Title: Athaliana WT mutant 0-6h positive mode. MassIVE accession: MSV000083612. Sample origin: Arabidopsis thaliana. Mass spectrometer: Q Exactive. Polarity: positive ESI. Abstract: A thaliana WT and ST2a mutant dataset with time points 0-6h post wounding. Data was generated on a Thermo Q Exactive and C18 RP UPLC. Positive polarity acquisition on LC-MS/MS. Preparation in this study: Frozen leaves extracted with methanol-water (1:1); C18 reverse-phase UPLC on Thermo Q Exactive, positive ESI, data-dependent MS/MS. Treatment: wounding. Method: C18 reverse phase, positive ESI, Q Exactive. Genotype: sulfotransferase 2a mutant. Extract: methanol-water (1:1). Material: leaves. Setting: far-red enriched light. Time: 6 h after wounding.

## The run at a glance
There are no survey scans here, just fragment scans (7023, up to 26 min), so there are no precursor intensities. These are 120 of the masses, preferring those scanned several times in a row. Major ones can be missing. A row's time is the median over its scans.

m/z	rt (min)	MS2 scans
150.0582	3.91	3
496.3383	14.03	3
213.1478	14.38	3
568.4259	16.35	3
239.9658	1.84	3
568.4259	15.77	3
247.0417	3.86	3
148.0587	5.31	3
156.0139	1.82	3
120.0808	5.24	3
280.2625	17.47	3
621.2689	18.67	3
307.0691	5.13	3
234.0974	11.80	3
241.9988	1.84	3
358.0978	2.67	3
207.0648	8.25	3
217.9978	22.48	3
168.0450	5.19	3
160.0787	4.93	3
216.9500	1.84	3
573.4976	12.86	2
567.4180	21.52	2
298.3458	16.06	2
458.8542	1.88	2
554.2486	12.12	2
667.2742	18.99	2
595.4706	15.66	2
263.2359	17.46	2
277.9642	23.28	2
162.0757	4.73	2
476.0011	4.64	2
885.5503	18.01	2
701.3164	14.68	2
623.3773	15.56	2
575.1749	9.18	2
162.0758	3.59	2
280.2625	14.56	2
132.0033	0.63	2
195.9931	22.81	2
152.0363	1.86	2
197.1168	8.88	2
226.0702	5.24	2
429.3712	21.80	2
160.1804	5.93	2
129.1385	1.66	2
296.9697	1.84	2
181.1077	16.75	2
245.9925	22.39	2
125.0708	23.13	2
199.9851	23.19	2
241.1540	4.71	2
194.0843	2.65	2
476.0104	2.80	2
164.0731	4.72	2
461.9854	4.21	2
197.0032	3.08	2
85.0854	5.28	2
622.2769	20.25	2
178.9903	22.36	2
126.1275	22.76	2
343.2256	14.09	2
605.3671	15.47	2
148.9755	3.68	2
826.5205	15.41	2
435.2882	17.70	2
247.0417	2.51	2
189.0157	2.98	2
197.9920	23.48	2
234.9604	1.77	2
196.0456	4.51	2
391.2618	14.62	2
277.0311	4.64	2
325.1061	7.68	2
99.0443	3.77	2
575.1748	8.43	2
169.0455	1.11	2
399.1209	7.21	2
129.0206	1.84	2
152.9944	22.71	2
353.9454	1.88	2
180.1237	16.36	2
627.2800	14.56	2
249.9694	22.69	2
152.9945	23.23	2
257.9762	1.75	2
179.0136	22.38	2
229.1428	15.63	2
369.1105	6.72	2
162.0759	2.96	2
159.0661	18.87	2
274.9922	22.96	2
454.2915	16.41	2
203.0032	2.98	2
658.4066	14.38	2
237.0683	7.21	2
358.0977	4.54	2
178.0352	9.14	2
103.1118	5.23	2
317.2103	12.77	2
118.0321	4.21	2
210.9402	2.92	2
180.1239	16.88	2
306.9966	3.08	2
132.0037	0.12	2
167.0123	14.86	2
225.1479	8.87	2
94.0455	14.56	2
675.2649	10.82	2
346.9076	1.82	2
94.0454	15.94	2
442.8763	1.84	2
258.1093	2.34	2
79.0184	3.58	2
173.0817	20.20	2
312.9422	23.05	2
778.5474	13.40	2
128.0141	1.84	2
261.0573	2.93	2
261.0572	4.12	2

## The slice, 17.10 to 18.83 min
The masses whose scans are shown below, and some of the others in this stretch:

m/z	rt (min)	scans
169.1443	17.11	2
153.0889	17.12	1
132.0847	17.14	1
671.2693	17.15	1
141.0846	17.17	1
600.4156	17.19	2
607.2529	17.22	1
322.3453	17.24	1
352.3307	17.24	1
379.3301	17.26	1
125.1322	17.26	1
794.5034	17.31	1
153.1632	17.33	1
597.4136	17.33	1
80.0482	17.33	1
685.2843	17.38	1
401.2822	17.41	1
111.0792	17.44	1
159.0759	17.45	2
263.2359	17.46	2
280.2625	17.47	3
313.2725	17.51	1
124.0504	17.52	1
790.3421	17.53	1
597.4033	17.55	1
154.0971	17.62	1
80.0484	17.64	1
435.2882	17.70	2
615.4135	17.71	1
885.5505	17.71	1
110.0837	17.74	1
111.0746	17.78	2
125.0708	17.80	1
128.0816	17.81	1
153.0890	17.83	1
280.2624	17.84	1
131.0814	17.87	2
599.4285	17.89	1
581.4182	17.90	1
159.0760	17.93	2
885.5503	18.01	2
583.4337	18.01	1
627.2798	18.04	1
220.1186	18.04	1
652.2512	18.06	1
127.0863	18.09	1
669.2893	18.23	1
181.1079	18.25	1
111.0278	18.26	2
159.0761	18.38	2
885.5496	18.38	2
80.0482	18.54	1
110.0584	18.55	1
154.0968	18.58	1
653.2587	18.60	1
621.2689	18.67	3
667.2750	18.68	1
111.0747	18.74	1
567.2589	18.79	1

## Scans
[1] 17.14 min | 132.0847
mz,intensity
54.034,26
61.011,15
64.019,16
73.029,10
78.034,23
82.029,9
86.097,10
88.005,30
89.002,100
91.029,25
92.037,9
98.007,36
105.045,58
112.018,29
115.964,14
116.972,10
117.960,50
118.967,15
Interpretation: Small ions: 86.097 C5H12N+. No confident formula. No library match.

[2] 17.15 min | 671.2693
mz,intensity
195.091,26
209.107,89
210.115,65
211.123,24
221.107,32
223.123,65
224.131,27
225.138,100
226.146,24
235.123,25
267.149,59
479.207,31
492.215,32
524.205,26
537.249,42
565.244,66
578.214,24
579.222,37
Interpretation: Candidate ion formulas, none certain: C36H39N4O9+, score 0.15. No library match.

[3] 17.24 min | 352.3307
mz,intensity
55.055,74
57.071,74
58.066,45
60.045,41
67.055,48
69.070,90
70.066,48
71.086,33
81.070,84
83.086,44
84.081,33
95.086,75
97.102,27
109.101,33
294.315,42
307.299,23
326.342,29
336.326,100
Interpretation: Small ions: 109.101 C8H13+, 97.102 C7H13+, 95.086 C7H11+, 84.081 C5H10N+, 83.086 C6H11+, 81.070 C6H9+, 71.086 C5H11+, 70.066 C4H8N+, 69.070 C5H9+, 67.055 C5H7+, 60.045 C2H6NO+, 58.066 C3H8N+, 57.071 C4H9+, 55.055 C4H7+. Possible markers: 84.081 (lysine or pipecolate immonium), 70.066 (proline immonium). No confident formula. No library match.

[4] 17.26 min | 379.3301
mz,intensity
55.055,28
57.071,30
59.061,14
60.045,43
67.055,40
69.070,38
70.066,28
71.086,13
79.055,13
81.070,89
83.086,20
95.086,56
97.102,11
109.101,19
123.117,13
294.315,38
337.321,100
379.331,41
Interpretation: Precursor loses C2H2O to 337.321. Candidate ion formulas, none certain: C23H43N2O2+, score 0.51. If right, neutral C23H42N2O2, [M+H]+. Under C23H43N2O2+: fragments: 337.321 C21H41N2O+, 294.315 C20H40N+, 123.117 C9H15+, 109.101 C8H13+, 97.102 C7H13+, 95.086 C7H11+, 83.086 C6H11+, 81.070 C6H9+, 79.055 C6H7+, 71.086 C5H11+, 70.066 C4H8N+, 69.070 C5H9+, 67.055 C5H7+, 60.045 C2H6NO+, 59.061 C2H7N2+, 57.071 C4H9+, 55.055 C4H7+. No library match.

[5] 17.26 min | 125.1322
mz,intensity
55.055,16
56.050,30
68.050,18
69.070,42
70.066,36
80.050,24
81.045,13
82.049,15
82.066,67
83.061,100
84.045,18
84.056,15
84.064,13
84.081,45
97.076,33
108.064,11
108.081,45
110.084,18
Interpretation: Precursor loses C4H8 to 69.070. Small ions: 69.070 C5H9+, 55.055 C4H7+. No confident formula. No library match.

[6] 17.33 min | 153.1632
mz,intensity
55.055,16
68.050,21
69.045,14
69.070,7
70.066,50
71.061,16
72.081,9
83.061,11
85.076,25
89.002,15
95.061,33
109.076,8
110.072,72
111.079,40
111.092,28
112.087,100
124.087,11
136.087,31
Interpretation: Small ions: 69.070 C5H9+, 55.055 C4H7+. No confident formula. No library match.

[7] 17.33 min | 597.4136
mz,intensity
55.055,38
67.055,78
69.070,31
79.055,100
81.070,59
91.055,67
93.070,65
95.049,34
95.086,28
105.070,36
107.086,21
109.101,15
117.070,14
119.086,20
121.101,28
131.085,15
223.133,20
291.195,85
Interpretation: Tentative composition C37H57O6+. Estimated probability 0.81.
Annotated peaks:
291.195 C18H27O3+
223.133 C13H19O3+
131.085 C10H11+
121.101 C9H13+
119.086 C9H11+
117.070 C9H9+
109.101 C8H13+
107.086 C8H11+
105.070 C8H9+
95.086 C7H11+
95.049 C6H7O+
93.070 C7H9+
91.055 C7H7+
81.070 C6H9+
79.055 C6H7+
69.070 C5H9+
67.055 C5H7+
55.055 C4H7+

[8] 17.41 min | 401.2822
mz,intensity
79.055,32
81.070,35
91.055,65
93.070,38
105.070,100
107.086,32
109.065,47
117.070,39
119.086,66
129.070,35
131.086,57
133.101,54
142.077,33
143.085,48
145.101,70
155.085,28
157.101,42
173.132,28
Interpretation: Candidate ion formulas, none certain: C29H37O+, score 0.79. Under C29H37O+: peaks explained: 173.132 C13H17+, 157.101 C12H13+, 155.085 C12H11+, 145.101 C11H13+, 143.085 C11H11+, 133.101 C10H13+, 131.086 C10H11+, 129.070 C10H9+, 119.086 C9H11+, 117.070 C9H9+, 109.065 C7H9O+, 107.086 C8H11+, 105.070 C8H9+, 93.070 C7H9+, 91.055 C7H7+, 81.070 C6H9+, 79.055 C6H7+. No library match.

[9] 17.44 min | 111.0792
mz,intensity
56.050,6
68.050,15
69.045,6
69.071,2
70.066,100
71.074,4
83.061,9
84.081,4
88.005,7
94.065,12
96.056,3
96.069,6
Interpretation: Small ions: 83.061 C4H7N2+, 70.066 C4H8N+, 69.045 C3H5N2+, 68.050 C4H6N+, 56.050 C3H6N+. Possible markers: 70.066 (proline immonium). No confident formula. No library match.

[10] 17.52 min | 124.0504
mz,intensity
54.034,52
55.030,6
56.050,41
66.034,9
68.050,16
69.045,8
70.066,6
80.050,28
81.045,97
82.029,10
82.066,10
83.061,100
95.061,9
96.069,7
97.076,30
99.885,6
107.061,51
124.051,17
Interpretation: Ion C5H6N3O+, likely [M+H]+ of C5H5N3O; structure open. Estimated probability 0.92.
Ranked candidates for C5H5N3O [M+H]+:
Pyrazinamide, NC(=O)c1cnccn1 (0.38)
1H-furo[2,3-d]imidazol-2-amine, Nc1nc2occc2[nH]1 (0.03)
something else (0.59)
Annotated peaks:
124.051 C5H6N3O+ precursor
82.029 C4H4NO+
81.045 C4H5N2+
69.045 C3H5N2+
68.050 C4H6N+
66.034 C4H4N+
56.050 C3H6N+
55.030 C2H3N2+
54.034 C3H4N+

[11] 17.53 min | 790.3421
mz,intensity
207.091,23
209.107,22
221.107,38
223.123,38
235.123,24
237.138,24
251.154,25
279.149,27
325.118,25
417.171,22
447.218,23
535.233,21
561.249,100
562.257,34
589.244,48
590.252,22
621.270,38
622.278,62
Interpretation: No confident formula. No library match.

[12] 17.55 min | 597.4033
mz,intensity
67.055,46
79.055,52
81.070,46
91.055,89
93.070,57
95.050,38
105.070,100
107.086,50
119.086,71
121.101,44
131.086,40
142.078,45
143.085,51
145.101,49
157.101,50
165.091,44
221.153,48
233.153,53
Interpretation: Small ions: 157.101 C12H13+, 145.101 C11H13+, 143.085 C11H11+, 131.086 C10H11+, 121.101 C9H13+, 119.086 C9H11+, 107.086 C8H11+, 105.070 C8H9+, 95.050 C6H7O+, 93.070 C7H9+, 91.055 C7H7+, 81.070 C6H9+, 79.055 C6H7+, 67.055 C5H7+. Possible markers: 91.055 (benzyl or tropylium). Candidate ion formulas, none certain: C39H53N2O3+, score 0.37. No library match.

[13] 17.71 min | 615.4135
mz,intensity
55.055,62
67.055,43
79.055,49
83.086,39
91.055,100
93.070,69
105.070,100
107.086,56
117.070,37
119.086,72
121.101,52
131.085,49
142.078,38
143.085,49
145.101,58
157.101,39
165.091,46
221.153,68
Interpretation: Small ions: 157.101 C12H13+, 145.101 C11H13+, 143.085 C11H11+, 131.085 C10H11+, 121.101 C9H13+, 119.086 C9H11+, 117.070 C9H9+, 107.086 C8H11+, 105.070 C8H9+, 93.070 C7H9+, 91.055 C7H7+, 83.086 C6H11+, 79.055 C6H7+, 67.055 C5H7+, 55.055 C4H7+. Possible markers: 91.055 (benzyl or tropylium). Candidate ion formulas, none certain: C39H55N2O4+, score 0.25. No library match.

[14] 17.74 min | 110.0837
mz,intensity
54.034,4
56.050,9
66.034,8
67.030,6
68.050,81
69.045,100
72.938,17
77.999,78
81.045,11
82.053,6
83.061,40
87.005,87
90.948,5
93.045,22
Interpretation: Small ions: 83.061 C4H7N2+, 81.045 C4H5N2+, 69.045 C3H5N2+, 68.050 C4H6N+, 67.030 C3H3N2+, 66.034 C4H4N+, 56.050 C3H6N+. No confident formula. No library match.

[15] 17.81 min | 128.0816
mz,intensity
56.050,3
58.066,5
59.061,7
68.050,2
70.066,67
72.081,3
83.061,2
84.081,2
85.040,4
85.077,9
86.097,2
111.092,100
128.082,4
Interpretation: Tentative composition C5H10N3O+. Some main peaks are unassigned, so the spectrum may be mixed.

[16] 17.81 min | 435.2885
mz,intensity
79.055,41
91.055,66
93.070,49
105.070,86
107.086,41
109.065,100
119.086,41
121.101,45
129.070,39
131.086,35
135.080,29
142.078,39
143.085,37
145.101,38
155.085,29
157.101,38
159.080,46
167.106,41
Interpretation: Candidate ion formulas, none certain: C29H39O3+, score 0.86. Under C29H39O3+: fragments: 167.106 C10H15O2+, 159.080 C11H11O+, 157.101 C12H13+, 155.085 C12H11+, 145.101 C11H13+, 143.085 C11H11+, 135.080 C9H11O+, 131.086 C10H11+, 129.070 C10H9+, 121.101 C9H13+, 119.086 C9H11+, 109.065 C7H9O+, 107.086 C8H11+, 105.070 C8H9+, 93.070 C7H9+, 91.055 C7H7+, 79.055 C6H7+. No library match.

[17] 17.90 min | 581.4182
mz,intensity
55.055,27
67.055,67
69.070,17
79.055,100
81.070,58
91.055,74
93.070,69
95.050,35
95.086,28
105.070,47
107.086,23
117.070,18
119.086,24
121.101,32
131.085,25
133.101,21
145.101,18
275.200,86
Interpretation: Tentative composition C37H57O5+. This scan alone may not settle the call. Estimated probability 0.73.
Annotated peaks:
275.200 C18H27O2+
145.101 C11H13+
133.101 C10H13+
131.085 C10H11+
121.101 C9H13+
119.086 C9H11+
117.070 C9H9+
107.086 C8H11+
105.070 C8H9+
95.086 C7H11+
95.050 C6H7O+
93.070 C7H9+
91.055 C7H7+
81.070 C6H9+
79.055 C6H7+
69.070 C5H9+
67.055 C5H7+
55.055 C4H7+

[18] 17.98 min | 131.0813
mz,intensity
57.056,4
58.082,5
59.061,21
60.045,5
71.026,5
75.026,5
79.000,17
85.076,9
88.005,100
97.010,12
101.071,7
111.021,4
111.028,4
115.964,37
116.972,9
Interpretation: Tentative composition C5H11N2O2+. Another ion of the same compound would help confirm this. Some main peaks are unassigned, so the spectrum may be mixed.

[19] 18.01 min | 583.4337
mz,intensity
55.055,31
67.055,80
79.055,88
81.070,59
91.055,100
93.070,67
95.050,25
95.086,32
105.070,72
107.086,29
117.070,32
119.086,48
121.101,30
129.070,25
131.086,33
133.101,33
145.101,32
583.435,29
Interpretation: Tentative composition C37H59O5+.
Annotated peaks:
583.435 C37H59O5+ precursor
145.101 C11H13+
133.101 C10H13+
131.086 C10H11+
129.070 C10H9+
121.101 C9H13+
119.086 C9H11+
117.070 C9H9+
107.086 C8H11+
105.070 C8H9+
95.086 C7H11+
95.050 C6H7O+
93.070 C7H9+
91.055 C7H7+
81.070 C6H9+
79.055 C6H7+
67.055 C5H7+
55.055 C4H7+

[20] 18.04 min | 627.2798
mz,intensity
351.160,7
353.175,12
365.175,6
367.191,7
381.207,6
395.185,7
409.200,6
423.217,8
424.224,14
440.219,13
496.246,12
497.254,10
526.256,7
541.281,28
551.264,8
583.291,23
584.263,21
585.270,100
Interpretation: Precursor loses C2H2O to 585.270, CO2 to 583.291, C3H2O3 to 541.281. Candidate ion formulas, none certain: C34H43O11+, score 0.39. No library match.

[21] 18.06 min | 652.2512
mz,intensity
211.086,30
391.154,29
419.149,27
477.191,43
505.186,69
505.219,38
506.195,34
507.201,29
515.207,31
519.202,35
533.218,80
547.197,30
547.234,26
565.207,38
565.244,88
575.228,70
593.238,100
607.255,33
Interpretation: Precursor loses C6H10O4 to 506.195. No confident formula. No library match.

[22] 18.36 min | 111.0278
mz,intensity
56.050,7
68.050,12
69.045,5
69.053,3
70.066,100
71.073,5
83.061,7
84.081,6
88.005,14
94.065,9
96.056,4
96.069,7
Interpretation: Small ions: 56.050 C3H6N+. No confident formula. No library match.

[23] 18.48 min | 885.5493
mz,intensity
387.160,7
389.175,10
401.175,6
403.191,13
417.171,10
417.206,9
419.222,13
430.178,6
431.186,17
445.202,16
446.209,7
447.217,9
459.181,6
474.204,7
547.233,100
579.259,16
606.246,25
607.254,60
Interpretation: [M+H]+ of C55H72N4O6; a weak lead is Pheophytin-b, C=Cc1c(C)c2cc3nc(c4c5[nH]c(cc6nc(cc1[nH]2)C(C=O)=C6CC)c(C)c5C(=O)C4C(=O)OC)C(CCC(=O)OCC=C(C)CCCC(C)CCCC(C)CCCC(C)C)C3C or something close to it. Estimated probability 0.50. Class: Tetrapyrroles and derivatives.
Annotated peaks:
607.254 C35H35N4O6+
606.246 C35H34N4O6+•
579.259 C34H35N4O5+
547.233 C33H31N4O4+
474.204 C27H28N3O5+
446.209 C26H28N3O4+
430.178 C25H24N3O4+
417.206 C27H29O4+
401.175 C26H25O4+
387.160 C25H23O4+

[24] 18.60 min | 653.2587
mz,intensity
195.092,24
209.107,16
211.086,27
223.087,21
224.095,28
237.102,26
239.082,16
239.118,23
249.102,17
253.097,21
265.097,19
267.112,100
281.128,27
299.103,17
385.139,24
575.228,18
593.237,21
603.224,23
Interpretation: Candidate ion formulas, none certain: C36H37N4O8+, score 0.14. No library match.

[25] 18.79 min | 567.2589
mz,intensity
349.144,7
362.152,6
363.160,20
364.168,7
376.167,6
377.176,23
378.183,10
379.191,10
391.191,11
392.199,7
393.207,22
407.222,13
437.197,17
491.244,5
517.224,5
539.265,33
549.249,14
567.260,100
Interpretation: Tentative composition C33H35N4O5+. Estimated probability 0.63.
Annotated peaks:
567.260 C33H35N4O5+ precursor
549.249 C33H33N4O4+
539.265 C32H35N4O4+
517.224 C32H29N4O3+
491.244 C31H31N4O2+
437.197 C27H25N4O2+
392.199 C23H26N3O3+
378.183 C22H24N3O3+
376.167 C22H22N3O3+
362.152 C21H20N3O3+

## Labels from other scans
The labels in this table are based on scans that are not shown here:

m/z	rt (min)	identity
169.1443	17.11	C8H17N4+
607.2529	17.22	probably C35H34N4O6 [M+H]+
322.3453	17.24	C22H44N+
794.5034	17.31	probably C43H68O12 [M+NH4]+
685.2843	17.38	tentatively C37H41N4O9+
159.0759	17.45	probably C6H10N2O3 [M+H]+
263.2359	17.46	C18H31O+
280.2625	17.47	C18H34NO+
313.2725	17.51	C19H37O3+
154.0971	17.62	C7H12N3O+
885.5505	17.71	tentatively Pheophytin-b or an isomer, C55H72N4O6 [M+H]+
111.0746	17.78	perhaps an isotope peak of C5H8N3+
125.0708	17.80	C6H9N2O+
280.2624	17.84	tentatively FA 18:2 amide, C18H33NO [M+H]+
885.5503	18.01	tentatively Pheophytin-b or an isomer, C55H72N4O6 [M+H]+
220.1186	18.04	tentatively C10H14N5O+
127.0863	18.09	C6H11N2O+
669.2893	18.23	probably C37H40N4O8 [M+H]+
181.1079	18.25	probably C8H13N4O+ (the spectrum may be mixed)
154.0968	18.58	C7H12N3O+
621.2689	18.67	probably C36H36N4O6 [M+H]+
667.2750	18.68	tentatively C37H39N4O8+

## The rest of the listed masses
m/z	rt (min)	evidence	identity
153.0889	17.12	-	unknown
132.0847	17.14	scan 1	unknown
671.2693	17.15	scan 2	unknown
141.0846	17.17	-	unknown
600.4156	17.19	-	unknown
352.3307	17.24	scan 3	unknown
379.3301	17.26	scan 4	unknown
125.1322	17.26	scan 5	unknown
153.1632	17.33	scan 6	unknown
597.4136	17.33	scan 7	tentatively C37H57O6+
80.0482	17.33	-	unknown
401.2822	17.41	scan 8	unknown
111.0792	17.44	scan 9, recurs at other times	unknown (perhaps background, or a peak's tail)
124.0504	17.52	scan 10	probably C5H5N3O [M+H]+
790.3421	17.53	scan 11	unknown
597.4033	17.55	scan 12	unknown
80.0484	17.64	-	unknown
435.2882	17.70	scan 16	unknown
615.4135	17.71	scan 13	unknown
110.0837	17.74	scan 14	unknown
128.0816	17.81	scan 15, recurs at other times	tentatively C5H10N3O+ (the spectrum may be mixed) (perhaps background, or a peak's tail)
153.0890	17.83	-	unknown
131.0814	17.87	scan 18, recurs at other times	tentatively C5H11N2O2+ (the spectrum may be mixed) (perhaps background, or a peak's tail)
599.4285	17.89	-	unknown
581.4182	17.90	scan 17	tentatively C37H57O5+
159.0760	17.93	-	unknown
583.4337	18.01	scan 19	tentatively C37H59O5+
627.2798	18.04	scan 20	unknown
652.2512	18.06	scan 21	unknown
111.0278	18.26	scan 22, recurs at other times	unknown (perhaps background, or a peak's tail)
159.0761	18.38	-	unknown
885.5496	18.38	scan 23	tentatively Pheophytin-b or an isomer, C55H72N4O6 [M+H]+
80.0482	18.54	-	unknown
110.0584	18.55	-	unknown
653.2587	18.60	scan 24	unknown
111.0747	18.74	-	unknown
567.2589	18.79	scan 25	tentatively C33H35N4O5+